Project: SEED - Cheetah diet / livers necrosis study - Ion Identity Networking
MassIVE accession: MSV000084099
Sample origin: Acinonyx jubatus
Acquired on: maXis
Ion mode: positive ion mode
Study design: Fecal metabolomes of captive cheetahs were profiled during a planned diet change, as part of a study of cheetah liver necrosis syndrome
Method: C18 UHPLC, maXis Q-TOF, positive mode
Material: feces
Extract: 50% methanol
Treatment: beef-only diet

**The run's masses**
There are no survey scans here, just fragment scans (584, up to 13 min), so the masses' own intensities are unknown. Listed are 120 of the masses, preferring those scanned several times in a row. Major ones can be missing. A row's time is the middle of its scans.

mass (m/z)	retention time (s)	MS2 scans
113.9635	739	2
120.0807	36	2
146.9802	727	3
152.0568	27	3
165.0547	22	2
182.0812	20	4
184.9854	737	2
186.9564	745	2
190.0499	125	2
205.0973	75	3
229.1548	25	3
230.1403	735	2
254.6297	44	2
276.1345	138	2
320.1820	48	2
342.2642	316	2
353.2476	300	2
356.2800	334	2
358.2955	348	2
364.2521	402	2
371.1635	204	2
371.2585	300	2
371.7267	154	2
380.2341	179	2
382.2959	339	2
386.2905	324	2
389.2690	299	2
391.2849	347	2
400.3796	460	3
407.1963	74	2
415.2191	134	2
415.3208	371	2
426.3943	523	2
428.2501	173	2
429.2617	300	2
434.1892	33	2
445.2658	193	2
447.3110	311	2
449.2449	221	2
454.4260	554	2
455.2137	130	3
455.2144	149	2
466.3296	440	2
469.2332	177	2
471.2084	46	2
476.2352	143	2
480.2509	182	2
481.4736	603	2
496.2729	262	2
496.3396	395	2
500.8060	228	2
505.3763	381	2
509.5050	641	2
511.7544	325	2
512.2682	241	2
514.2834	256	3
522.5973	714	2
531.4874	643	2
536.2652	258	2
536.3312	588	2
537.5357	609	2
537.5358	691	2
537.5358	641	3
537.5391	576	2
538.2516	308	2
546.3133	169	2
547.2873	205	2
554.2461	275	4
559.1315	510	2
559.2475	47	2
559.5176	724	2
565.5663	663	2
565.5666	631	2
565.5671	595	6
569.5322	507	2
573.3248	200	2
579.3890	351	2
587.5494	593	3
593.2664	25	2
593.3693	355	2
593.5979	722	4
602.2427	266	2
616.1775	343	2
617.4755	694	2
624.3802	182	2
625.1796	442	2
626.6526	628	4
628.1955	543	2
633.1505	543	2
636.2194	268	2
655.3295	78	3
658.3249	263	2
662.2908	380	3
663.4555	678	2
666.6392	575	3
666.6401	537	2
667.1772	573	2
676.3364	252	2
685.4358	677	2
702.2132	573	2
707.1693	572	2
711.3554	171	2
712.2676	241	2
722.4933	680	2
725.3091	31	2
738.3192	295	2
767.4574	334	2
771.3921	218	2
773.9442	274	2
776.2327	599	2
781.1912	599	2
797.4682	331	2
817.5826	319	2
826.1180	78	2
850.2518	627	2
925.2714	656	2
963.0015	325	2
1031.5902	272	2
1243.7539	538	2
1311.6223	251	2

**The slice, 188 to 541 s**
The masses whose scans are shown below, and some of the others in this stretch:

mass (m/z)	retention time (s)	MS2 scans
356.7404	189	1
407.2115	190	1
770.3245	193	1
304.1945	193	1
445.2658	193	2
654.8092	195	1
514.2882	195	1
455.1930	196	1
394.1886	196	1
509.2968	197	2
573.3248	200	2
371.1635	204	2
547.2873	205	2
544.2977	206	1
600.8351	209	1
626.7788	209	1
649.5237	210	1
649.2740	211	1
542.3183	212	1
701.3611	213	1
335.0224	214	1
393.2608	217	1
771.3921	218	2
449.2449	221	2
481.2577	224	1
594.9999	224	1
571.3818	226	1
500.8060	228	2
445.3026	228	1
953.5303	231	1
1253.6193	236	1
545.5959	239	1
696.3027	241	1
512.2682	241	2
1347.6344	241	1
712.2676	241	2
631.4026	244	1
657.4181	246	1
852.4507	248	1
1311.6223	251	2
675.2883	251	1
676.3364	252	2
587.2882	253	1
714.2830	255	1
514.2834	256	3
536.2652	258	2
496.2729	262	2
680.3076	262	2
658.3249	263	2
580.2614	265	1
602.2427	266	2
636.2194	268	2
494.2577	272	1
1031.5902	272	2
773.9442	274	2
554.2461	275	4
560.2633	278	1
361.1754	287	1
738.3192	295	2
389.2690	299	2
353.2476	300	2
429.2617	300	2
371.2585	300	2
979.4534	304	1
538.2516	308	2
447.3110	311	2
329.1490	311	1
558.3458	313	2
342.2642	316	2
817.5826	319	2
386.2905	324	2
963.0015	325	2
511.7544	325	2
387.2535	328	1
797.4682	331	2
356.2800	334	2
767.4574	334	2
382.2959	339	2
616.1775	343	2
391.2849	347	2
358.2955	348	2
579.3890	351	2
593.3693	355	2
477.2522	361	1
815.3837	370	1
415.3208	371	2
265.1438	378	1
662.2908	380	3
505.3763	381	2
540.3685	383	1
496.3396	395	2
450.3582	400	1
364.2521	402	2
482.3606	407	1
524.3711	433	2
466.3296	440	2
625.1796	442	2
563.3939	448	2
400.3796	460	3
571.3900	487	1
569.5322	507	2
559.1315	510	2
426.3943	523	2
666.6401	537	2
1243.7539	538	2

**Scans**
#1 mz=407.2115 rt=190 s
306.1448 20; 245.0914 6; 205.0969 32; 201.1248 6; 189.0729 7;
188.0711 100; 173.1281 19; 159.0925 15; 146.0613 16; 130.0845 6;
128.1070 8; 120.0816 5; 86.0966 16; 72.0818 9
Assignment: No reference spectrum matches. No formula scored well. Fragments with one fitting formula: 128.1070 C7H14NO+, 86.0966 C5H12N+. Commonly read as 86.0966 (leucine or isoleucine immonium), though other structures fit.

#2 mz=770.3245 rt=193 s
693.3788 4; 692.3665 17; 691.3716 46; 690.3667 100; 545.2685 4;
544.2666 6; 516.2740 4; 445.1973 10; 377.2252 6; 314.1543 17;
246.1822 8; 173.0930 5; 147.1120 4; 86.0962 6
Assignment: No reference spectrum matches. No formula scored well. Losses from the precursor: SO3 to 690.3667. Fragments with one fitting formula: 86.0962 C5H12N+.

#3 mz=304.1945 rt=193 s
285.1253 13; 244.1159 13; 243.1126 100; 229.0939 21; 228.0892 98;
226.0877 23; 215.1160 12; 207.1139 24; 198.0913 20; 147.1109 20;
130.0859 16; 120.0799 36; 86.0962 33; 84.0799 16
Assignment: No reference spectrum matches. No formula scored well. Fragments with one fitting formula: 130.0859 C6H12NO2+, 86.0962 C5H12N+. Commonly read as 86.0962 (leucine or isoleucine immonium), though other structures fit.

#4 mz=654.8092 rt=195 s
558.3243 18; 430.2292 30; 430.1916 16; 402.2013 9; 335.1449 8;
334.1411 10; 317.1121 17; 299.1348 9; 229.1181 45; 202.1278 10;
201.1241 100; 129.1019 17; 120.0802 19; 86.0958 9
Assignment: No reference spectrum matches. No formula scored well. Fragments with one fitting formula: 129.1019 C6H13N2O+, 120.0802 C8H10N+. Commonly read as 120.0802 (phenylalanine immonium), though other structures fit.

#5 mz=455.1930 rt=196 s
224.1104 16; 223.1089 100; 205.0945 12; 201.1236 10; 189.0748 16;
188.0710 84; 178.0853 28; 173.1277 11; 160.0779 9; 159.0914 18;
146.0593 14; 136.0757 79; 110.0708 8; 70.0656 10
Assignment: Composition C23H27N4O6+; not identified further. Estimated probability 0.99. Class: Polypeptides.
Peaks:
  70.0656: C4H8N+
  110.0708: C5H8N3+
  136.0757: C8H10NO+
  146.0593: C9H8NO+
  159.0914: C10H11N2+
  173.1277: C8H17N2O2+
  188.0710: C11H10NO2+
  201.1236: C9H17N2O3+

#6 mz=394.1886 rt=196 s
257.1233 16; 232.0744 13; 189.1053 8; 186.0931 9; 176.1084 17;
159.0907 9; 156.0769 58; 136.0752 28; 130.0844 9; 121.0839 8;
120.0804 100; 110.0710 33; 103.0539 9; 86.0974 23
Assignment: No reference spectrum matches. No formula scored well. Fragments with one fitting formula: 156.0769 C6H10N3O2+, 120.0804 C8H10N+, 110.0710 C5H8N3+, 103.0539 C8H7+. Commonly read as 120.0804 (phenylalanine immonium), 110.0710 (histidine immonium), though other structures fit.

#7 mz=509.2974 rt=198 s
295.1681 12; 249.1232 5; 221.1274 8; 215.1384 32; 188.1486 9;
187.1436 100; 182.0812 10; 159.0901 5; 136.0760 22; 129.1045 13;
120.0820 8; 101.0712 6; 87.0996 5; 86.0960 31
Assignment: Ion C25H41N4O7+, likely [M+H]+ of C25H40N4O7; structure open. Estimated probability 0.84.
Peaks:
  86.0960: C5H12N+
  101.0712: C4H9N2O+
  136.0760: C8H10NO+
  182.0812: C9H12NO3+
  187.1436: C9H19N2O2+
  215.1384: C10H19N2O3+
  249.1232: C13H17N2O3+

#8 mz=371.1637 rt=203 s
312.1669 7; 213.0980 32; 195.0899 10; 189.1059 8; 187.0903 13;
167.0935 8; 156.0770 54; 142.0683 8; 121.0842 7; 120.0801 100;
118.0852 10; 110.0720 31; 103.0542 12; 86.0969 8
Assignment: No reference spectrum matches. No formula scored well. Fragments with one fitting formula: 156.0770 C6H10N3O2+, 103.0542 C8H7+, 86.0969 C5H12N+.

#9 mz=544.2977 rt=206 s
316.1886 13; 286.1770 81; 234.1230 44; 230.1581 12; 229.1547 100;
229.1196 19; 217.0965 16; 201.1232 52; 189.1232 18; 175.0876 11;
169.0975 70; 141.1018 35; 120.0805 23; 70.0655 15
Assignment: Ion C24H42N5O9+, likely [M+H]+ of C24H41N5O9; structure open. Estimated probability 0.81.
Peaks:
  70.0655: C4H8N+
  120.0805: C8H10N+
  141.1018: C7H13N2O+
  169.0975: C8H13N2O2+
  175.0876: C10H11N2O+
  189.1232: C8H17N2O3+
  201.1232: C9H17N2O3+
  217.0965: C12H13N2O2+
  229.1547: C11H21N2O3+
  234.1230: C12H16N3O2+
  286.1770: C13H24N3O4+

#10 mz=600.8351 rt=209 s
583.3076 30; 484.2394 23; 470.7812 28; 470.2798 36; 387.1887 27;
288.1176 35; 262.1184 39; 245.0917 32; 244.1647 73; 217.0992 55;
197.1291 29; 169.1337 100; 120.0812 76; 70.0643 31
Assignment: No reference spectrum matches. No formula scored well. Fragments with one fitting formula: 169.1337 C9H17N2O+, 120.0812 C8H10N+. Commonly read as 120.0812 (phenylalanine immonium), though other structures fit.

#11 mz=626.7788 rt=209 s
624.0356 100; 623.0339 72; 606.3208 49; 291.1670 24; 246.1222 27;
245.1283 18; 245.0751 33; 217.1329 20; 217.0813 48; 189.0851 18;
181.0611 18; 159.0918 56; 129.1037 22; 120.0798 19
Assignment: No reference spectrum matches. No formula scored well. Fragments with one fitting formula: 159.0918 C10H11N2+. Commonly read as 159.0918 (tryptophan immonium), though other structures fit.

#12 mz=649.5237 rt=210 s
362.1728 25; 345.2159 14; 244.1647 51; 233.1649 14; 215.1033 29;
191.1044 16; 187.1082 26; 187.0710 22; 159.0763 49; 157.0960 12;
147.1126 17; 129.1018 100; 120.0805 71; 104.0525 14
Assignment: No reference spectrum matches. No formula scored well. Fragments with one fitting formula: 159.0763 C6H11N2O3+, 147.1126 C6H15N2O2+, 120.0805 C8H10N+. Commonly read as 120.0805 (phenylalanine immonium), though other structures fit.

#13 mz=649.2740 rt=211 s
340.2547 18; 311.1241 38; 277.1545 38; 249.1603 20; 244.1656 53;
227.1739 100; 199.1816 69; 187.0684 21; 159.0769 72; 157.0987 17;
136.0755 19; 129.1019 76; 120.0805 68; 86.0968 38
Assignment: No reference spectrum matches. No formula scored well. Fragments with one fitting formula: 159.0769 C6H11N2O3+, 136.0755 C8H10NO+, 129.1019 C6H13N2O+, 120.0805 C8H10N+, 86.0968 C5H12N+. Commonly read as 136.0755 (tyrosine immonium), 120.0805 (phenylalanine immonium), 86.0968 (leucine or isoleucine immonium), though other structures fit.

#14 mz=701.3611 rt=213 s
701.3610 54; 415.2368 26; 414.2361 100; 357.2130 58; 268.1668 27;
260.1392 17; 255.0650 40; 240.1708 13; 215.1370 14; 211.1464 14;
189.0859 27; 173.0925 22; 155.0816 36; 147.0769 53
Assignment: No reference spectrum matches. No formula scored well. Fragments with one fitting formula: 173.0925 C7H13N2O3+, 155.0816 C7H11N2O2+, 147.0769 C5H11N2O3+.

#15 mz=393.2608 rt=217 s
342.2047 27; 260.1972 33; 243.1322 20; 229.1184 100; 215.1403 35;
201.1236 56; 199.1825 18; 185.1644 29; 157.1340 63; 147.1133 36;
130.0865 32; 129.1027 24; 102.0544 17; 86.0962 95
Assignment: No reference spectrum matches. No formula scored well. Fragments with one fitting formula: 157.1340 C8H17N2O+, 147.1133 C6H15N2O2+, 130.0865 C6H12NO2+, 129.1027 C6H13N2O+, 102.0544 C4H8NO2+, 86.0962 C5H12N+. Commonly read as 86.0962 (leucine or isoleucine immonium), though other structures fit.

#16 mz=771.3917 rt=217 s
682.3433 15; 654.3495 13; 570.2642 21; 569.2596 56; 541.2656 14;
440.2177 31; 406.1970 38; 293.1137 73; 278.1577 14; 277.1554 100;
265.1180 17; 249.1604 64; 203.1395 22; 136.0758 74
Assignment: Tentatively CCC(C)C(NC(=O)C(CCC(=O)O)NC(=O)C(Cc1ccc(O)cc1)NC(=O)C(CC(C)C)NC(=O)C(N)Cc1ccc(O)cc1)C(=O)NC(C)C(=O)O or a related isomer (C38H54N6O11, [M+H]+). Estimated probability 0.52.
Candidates for C38H54N6O11 [M+H]+, with the chance of each:
  40% CCC(C)C(NC(=O)C(CCC(=O)O)NC(=O)C(Cc1ccc(O)cc1)NC(=O)C(CC(C)C)NC(=O)C(N)Cc1ccc(O)cc1)C(=O)NC(C)C(=O)O
  4% CCC(C)C(NC(=O)C(N)Cc1ccc(O)cc1)C(=O)NC(Cc1ccc(O)cc1)C(=O)NC(CCC(=O)O)C(=O)NC(C(=O)NC(C)C(=O)O)C(C)CC (in silico)
  56% other
Peaks:
  136.0758: C8H10NO+
  203.1395: C9H19N2O3+
  249.1604: C14H21N2O2+
  265.1180: C13H17N2O4+
  277.1554: C15H21N2O3+
  406.1970: C20H28N3O6+
  440.2177: C24H30N3O5+
  569.2596: C29H37N4O8+
  654.3495: C34H48N5O8+
  682.3433: C35H48N5O9+

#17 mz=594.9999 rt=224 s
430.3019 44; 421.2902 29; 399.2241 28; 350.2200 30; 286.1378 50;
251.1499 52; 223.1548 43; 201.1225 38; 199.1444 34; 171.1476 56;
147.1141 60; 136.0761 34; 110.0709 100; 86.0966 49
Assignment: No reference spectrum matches. No formula scored well. Fragments with one fitting formula: 136.0761 C8H10NO+, 110.0709 C5H8N3+, 86.0966 C5H12N+. Commonly read as 136.0761 (tyrosine immonium), 110.0709 (histidine immonium), 86.0966 (leucine or isoleucine immonium), though other structures fit.

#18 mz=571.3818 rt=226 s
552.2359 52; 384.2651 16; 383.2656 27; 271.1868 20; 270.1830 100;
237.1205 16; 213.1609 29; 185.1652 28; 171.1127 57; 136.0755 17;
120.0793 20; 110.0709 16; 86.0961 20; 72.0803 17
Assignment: Ion formula probably C27H51N6O7+. Estimated probability 0.55.
Peaks:
  72.0803: C4H10N+
  86.0961: C5H12N+
  110.0709: C5H8N3+
  136.0755: C8H10NO+
  171.1127: C8H15N2O2+
  185.1652: C10H21N2O+
  383.2656: C19H35N4O4+

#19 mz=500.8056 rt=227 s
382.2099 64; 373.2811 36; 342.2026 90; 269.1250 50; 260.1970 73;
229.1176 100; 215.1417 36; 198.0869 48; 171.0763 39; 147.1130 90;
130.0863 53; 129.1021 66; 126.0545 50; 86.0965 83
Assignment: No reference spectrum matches. No formula scored well. Fragments with one fitting formula: 171.0763 C7H11N2O3+, 147.1130 C6H15N2O2+, 130.0863 C6H12NO2+, 129.1021 C6H13N2O+, 126.0545 C6H8NO2+, 86.0965 C5H12N+. Commonly read as 86.0965 (leucine or isoleucine immonium), though other structures fit.

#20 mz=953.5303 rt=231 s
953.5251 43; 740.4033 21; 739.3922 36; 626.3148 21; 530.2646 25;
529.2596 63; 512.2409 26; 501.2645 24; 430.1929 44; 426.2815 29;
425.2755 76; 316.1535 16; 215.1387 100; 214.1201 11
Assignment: Tentatively CC(C)CC(NC(=O)C(N)CC(N)=O)C(=O)NC(CCC(=O)O)C(=O)NC(C(=O)NC(CO)C(=O)N1CCCC1C(=O)N1CCCC1C(=O)NC(C(=O)NC(C(=O)O)C(C)C)C(C)C)C(C)C or a related isomer (C43H72N10O14, [M+H]+). Estimated probability 0.51.
Peaks:
  215.1387: C10H19N2O3+
  316.1535: C18H22NO4+
  953.5251: C43H73N10O14+ precursor

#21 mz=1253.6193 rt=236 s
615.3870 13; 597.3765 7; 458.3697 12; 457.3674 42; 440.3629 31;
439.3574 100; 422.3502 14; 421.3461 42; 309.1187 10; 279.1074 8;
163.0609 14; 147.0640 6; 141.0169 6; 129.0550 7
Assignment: Tentatively CC1OC(OC2C(OC3C(OC4CCC5(C)C(CCC6(C)C5CC=C5C7CC(C)(C)C(O)C(OC8OCC(O)C(OC9OC(CO)C(O)C(O)C9O)C8O)C7(C)CCC56C)C4(C)CO)OC(C(=O)O)C(O)C3O)OC(CO)C(O)C2O)C(O)C(O)C1O or a related isomer (C59H96O28, [M+H]+). Estimated probability 0.52. Class: Prenol lipids.
Peaks:
  129.0550: C6H9O3+
  163.0609: C6H11O5+
  279.1074: C11H19O8+
  309.1187: C12H21O9+
  421.3461: C30H45O+
  439.3574: C30H47O2+
  457.3674: C30H49O3+

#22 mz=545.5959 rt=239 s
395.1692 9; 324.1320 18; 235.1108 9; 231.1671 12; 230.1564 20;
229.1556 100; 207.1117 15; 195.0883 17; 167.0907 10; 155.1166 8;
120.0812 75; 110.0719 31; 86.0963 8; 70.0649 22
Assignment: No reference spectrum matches. No formula scored well. Fragments with one fitting formula: 120.0812 C8H10N+, 86.0963 C5H12N+, 70.0649 C4H8N+. Commonly read as 120.0812 (phenylalanine immonium), 70.0649 (proline immonium), though other structures fit.

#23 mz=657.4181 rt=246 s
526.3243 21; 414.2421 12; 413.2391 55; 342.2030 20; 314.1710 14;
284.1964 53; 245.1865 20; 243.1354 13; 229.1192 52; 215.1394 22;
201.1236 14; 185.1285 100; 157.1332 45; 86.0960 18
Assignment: Ion formula probably C31H57N6O9+. Estimated probability 0.77.
Candidates for C31H56N6O9 [M+H]+, with the chance of each:
  8% CCC(C)C(NC(=O)C(C)NC(=O)C(CC(C)C)NC(=O)C(CC(C)C)NC(=O)C(CC(=O)O)NC(=O)C(N)CC(C)C)C(=O)O
  5% CCC(C)C(N)C(=O)NC(CC(=O)O)C(=O)NC(C(=O)NC(C)C(=O)NC(C(=O)NC(CC(C)C)C(=O)O)C(C)CC)C(C)CC (in silico)
  4% CCC(C)C(NC(=O)C(NC(=O)C(CCC(=O)O)NC(=O)C(CC(C)C)NC(=O)C(CC(C)C)NC(=O)CN)C(C)CC)C(=O)O (in silico)
  3% CCC(C)C(N)C(=O)NC(CCC(=O)O)C(=O)NCC(=O)NC(C(=O)NC(C(=O)NC(CC(C)C)C(=O)O)C(C)CC)C(C)CC (in silico)
  80% other
Peaks:
  86.0960: C5H12N+
  157.1332: C8H17N2O+
  185.1285: C9H17N2O2+
  201.1236: C9H17N2O3+
  215.1394: C10H19N2O3+
  243.1354: C12H15N6+
  245.1865: C12H25N2O3+
  284.1964: C14H26N3O3+
  314.1710: C14H24N3O5+
  342.2030: C16H28N3O5+
  413.2391: C19H33N4O6+
  526.3243: C25H44N5O7+

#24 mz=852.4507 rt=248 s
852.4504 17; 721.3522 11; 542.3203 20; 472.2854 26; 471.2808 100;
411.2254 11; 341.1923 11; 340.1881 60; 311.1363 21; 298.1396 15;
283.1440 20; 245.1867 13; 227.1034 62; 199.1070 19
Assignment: Ion formula probably C43H62N7O11+. Estimated probability 0.69.
Peaks:
  199.1070: C9H15N2O3+
  245.1867: C12H25N2O3+
  283.1440: C17H19N2O2+
  298.1396: C13H20N3O5+
  311.1363: C15H21NO6+•
  340.1881: C17H22N7O+
  852.4504: C43H62N7O11+ precursor

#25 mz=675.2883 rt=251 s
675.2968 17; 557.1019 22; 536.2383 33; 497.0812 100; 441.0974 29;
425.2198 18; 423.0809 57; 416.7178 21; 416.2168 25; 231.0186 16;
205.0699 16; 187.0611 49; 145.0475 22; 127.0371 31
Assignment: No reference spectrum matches. No formula scored well.

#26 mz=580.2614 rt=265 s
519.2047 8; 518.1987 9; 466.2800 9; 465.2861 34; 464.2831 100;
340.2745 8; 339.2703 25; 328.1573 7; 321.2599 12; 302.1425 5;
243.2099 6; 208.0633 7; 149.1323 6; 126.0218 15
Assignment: Composition C26H46NO9S2+; not identified further.

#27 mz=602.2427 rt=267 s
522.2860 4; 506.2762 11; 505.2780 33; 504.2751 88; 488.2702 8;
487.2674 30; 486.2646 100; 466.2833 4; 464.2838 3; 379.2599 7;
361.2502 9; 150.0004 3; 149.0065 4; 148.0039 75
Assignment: C26H45NO9S2, [M+Na]+, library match (level 2). SMILES CC(CCC(=O)NCCS(=O)(=O)O)C1CCC2C3CCC4CC(OS(=O)(=O)O)CCC4(C)C3CC(O)C12C.
Peaks:
  466.2833: C22H44NO7S+
  486.2646: C25H42O7S+•
  504.2751: C26H43NNaO5S+
  522.2860: C26H45NNaO6S+

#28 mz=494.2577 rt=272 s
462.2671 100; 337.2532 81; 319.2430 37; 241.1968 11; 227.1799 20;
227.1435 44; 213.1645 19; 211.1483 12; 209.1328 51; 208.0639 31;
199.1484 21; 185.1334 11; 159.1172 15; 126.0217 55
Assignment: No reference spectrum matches. Tentative formulas, best first: C26H40NO6S+, score 0.90. Top candidate: [M+H]+ of C26H39NO6S. If C26H40NO6S+: assigned product ions: 337.2532 C24H33O+, 319.2430 C24H31+, 227.1799 C17H23+, 227.1435 C16H19O+, 213.1645 C16H21+, 211.1483 C16H19+, 209.1328 C16H17+, 208.0639 C7H14NO4S+, 199.1484 C15H19+, 185.1334 C14H17+, 159.1172 C12H15+, 126.0217 C2H8NO3S+.

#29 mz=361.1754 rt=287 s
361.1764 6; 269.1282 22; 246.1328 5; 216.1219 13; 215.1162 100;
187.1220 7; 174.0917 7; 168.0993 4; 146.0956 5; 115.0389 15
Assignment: Ion formula probably C19H25N2O5+. Estimated probability 0.70.
Peaks:
  115.0389: C5H7O3+
  146.0956: C10H12N+
  174.0917: C11H12NO+
  246.1328: C11H20NO5+
  269.1282: C16H17N2O2+
  361.1764: C19H25N2O5+ precursor

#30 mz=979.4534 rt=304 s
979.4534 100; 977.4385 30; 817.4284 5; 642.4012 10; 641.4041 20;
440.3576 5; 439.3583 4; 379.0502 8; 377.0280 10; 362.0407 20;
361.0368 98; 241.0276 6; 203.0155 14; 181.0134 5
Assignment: Likely Betavulgaroside III, CC1(C)CCC2(C(=O)OC3OC(CO)C(O)C(O)C3O)CCC3(C)C(=CCC4C5(C)CCC(OC6OC(C(=O)O)C(O)C(OC(OCC(=O)O)C(O)C(=O)O)C6O)C(C)(C)C5CCC43C)C2C1 or a close isomer (C47H72O20, [M+Na]+). Estimated probability 0.77. Class: Prenol lipids.
Peaks:
  181.0134: C8H5O5+
  203.0155: C5H8NaO7+
  361.0368: C11H14NaO12+
  379.0502: C13H15O13+
  439.3583: C30H47O2+
  979.4534: C47H72NaO20+ precursor

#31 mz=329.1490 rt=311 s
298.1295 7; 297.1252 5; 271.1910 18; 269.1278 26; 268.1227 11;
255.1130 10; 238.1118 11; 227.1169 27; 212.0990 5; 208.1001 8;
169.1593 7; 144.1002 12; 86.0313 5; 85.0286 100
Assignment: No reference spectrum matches. No formula scored well. Losses from the precursor: C2H4O2 to 269.1278. Fragments with one fitting formula: 85.0286 C4H5O2+.

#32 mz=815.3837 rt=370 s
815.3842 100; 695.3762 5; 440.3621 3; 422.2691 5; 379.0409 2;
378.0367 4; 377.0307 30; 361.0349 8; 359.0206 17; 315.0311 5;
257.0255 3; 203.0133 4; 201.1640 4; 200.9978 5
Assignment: Ion formula probably C41H60NaO15+.

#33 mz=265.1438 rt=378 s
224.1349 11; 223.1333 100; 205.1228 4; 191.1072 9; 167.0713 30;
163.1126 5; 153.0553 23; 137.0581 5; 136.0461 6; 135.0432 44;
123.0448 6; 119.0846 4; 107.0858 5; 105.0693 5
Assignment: Ion formula probably C15H21O4+. This spectrum alone may not be enough to confirm it. Estimated probability 0.67.
Peaks:
  105.0693: C8H9+
  107.0858: C8H11+
  119.0846: C9H11+
  123.0448: C7H7O2+
  135.0432: C8H7O2+
  153.0553: C8H9O3+
  163.1126: C11H15O+
  191.1072: C12H15O2+
  205.1228: C13H17O2+
  223.1333: C13H19O3+

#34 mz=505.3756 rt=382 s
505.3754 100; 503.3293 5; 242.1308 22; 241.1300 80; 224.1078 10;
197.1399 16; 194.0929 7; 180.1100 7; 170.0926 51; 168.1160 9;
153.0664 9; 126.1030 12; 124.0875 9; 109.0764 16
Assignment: Tentatively CCCCCCCCC=CCCCCCCCC(=O)NCCC(=O)NC(Cc1cncn1C)C(=O)O or a related isomer (C28H48N4O4, [M+H]+). Estimated probability 0.68. Class: Carboxylic acids and derivatives.
Peaks:
  109.0764: C6H9N2+
  124.0875: C6H10N3+
  126.1030: C6H12N3+
  153.0664: C7H9N2O2+
  170.0926: C7H12N3O2+
  194.0929: C9H12N3O2+
  197.1399: C9H17N4O+
  224.1078: C15H14NO+
  241.1300: C10H17N4O3+
  505.3754: C28H49N4O4+ precursor

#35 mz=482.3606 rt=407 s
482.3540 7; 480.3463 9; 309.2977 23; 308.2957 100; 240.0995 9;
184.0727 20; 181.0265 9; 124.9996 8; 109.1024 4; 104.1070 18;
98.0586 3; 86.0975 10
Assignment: Composition C24H53NO6P+; not identified further. Much of the strong signal is not assigned to this ion.

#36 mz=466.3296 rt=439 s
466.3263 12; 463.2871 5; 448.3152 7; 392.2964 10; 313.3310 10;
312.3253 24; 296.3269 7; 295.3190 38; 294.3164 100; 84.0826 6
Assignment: Ion formula probably C23H49NO6P+. This spectrum alone may not be enough to confirm it. Estimated probability 0.72.
Peaks:
  294.3164: C20H40N+
  312.3253: C20H42NO+
  466.3263: C23H49NO6P+ precursor

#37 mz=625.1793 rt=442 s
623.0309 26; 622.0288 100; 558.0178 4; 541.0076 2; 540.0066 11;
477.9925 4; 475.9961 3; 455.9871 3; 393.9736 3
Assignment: Composition C28H33O16+; not identified further. Much of the strong signal is not assigned to this ion.

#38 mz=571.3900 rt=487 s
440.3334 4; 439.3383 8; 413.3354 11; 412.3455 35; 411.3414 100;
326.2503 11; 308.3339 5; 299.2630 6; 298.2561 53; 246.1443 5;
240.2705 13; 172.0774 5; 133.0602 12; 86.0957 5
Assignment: Ion formula probably C29H55N4O5S+. Estimated probability 0.70. Class: Carboxylic acids and derivatives.
Peaks:
  86.0957: C5H12N+
  133.0602: C4H9N2O3+
  246.1443: C10H20N3O4+
  298.2561: C18H36NS+
  326.2503: C19H36NOS+
  411.3414: C24H47N2OS+

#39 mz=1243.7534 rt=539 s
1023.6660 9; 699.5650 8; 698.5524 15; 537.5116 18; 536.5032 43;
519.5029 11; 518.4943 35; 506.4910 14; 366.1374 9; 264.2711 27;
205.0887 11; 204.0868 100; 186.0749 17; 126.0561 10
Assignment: Ion formula probably C60H111N2O24+.

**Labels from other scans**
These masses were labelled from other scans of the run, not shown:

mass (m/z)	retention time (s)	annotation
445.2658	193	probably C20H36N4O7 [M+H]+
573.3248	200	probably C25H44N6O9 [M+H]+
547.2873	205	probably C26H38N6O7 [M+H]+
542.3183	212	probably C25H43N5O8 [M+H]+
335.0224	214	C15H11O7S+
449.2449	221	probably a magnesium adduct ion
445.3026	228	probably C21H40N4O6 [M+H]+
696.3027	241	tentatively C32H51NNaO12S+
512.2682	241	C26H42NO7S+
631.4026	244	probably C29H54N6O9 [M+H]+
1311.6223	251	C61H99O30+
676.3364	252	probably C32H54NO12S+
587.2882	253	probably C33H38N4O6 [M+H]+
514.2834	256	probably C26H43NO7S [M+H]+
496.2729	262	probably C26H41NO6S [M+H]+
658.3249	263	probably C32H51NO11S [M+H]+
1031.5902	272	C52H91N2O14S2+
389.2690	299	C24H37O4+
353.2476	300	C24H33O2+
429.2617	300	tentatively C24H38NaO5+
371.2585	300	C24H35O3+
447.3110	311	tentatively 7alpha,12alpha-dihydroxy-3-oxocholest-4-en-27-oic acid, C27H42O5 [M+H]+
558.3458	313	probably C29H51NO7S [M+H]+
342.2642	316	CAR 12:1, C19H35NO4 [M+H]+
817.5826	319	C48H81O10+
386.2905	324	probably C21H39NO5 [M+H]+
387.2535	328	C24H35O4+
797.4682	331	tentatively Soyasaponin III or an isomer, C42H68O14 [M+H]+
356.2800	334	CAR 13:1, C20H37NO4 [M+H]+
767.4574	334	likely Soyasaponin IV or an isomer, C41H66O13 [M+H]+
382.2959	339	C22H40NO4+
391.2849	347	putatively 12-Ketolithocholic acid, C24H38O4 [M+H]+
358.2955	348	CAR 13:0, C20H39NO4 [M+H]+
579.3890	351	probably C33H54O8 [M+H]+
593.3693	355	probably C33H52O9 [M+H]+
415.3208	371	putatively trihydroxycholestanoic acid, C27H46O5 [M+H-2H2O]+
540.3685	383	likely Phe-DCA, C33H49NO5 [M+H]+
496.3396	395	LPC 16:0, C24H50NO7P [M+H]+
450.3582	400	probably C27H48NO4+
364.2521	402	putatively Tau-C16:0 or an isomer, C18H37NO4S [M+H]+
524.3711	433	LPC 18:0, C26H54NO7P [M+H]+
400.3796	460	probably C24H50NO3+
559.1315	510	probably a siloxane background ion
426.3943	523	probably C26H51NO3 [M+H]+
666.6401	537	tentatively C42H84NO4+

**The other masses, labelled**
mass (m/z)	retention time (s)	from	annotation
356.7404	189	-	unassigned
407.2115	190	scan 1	unassigned
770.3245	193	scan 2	unassigned
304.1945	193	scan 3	unassigned
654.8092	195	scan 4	unassigned
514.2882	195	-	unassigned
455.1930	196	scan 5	C23H27N4O6+
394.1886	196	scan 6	unassigned
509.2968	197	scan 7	probably C25H40N4O7 [M+H]+
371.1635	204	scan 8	unassigned
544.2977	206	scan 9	probably C24H41N5O9 [M+H]+
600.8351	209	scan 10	unassigned
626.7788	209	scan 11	unassigned
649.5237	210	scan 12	unassigned
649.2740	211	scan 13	unassigned
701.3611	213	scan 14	unassigned
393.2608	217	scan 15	unassigned
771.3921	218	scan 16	tentatively CCC(C)C(NC(=O)C(CCC(=O)O)NC(=O)C(Cc1ccc(O)cc1)NC(=O)C(CC(C)C)NC(=O)C(N)Cc1ccc(O)cc1)C(=O)NC(C)C(=O)O or an isomer, C38H54N6O11 [M+H]+
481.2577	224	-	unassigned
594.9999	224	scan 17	unassigned
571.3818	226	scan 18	tentatively C27H51N6O7+
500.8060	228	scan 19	unassigned
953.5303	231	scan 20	tentatively CC(C)CC(NC(=O)C(N)CC(N)=O)C(=O)NC(CCC(=O)O)C(=O)NC(C(=O)NC(CO)C(=O)N1CCCC1C(=O)N1CCCC1C(=O)NC(C(=O)NC(C(=O)O)C(C)C)C(C)C)C(C)C or an isomer, C43H72N10O14 [M+H]+
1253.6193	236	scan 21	tentatively CC1OC(OC2C(OC3C(OC4CCC5(C)C(CCC6(C)C5CC=C5C7CC(C)(C)C(O)C(OC8OCC(O)C(OC9OC(CO)C(O)C(O)C9O)C8O)C7(C)CCC56C)C4(C)CO)OC(C(=O)O)C(O)C3O)OC(CO)C(O)C2O)C(O)C(O)C1O or an isomer, C59H96O28 [M+H]+
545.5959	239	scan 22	unassigned
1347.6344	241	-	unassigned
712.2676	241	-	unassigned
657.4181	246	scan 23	tentatively C31H57N6O9+
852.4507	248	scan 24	tentatively C43H62N7O11+
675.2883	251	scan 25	unassigned
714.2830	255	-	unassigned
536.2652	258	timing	probably [M+Na]+ of the molecule that gives 514.2834 (C26H43NO7S)
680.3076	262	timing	probably [M+Na]+ of the molecule that gives 658.3249 (C32H51NO11S)
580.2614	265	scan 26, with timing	probably [M+H]+ of the molecule that gives 602.2427 (C26H45NO9S2)
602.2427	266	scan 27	putatively CC(CCC(=O)NCCS(=O)(=O)O)C1CCC2C3CCC4CC(OS(=O)(=O)O)CCC4(C)C3CC(O)C12C, C26H45NO9S2 [M+Na]+
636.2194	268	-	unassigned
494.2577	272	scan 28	unassigned
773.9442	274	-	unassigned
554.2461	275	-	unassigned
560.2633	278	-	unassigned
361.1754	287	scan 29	tentatively C19H25N2O5+
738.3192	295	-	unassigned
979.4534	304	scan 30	likely Betavulgaroside III or an isomer, C47H72O20 [M+Na]+
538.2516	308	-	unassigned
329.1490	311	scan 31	unassigned
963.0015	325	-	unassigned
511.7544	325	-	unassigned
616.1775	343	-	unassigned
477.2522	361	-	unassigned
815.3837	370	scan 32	tentatively C41H60NaO15+
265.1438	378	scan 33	tentatively C15H21O4+
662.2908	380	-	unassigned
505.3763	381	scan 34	tentatively CCCCCCCCC=CCCCCCCCC(=O)NCCC(=O)NC(Cc1cncn1C)C(=O)O or an isomer, C28H48N4O4 [M+H]+
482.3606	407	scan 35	probably C24H53NO6P+ (the spectrum may be mixed)
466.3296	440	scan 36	tentatively C23H49NO6P+
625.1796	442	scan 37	probably C28H33O16+ (the spectrum may be mixed)
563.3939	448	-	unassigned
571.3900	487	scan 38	tentatively C29H55N4O5S+
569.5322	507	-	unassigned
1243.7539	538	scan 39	tentatively C60H111N2O24+

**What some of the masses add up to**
- At 256 s, 2 masses probably come from one molecule, C26H43NO7S: 514.2834 [M+H]+ and 536.2652 [M+Na]+.
- At 263 s, 2 masses probably come from one molecule, C32H51NO11S: 658.3249 [M+H]+ and 680.3076 [M+Na]+.
- At 266 s, 2 masses probably come from one molecule, putatively CC(CCC(=O)NCCS(=O)(=O)O)C1CCC2C3CCC4CC(OS(=O)(=O)O)CCC4(C)C3CC(O)C12C (C26H45NO9S2): 602.2427 [M+Na]+ and 580.2614 [M+H]+.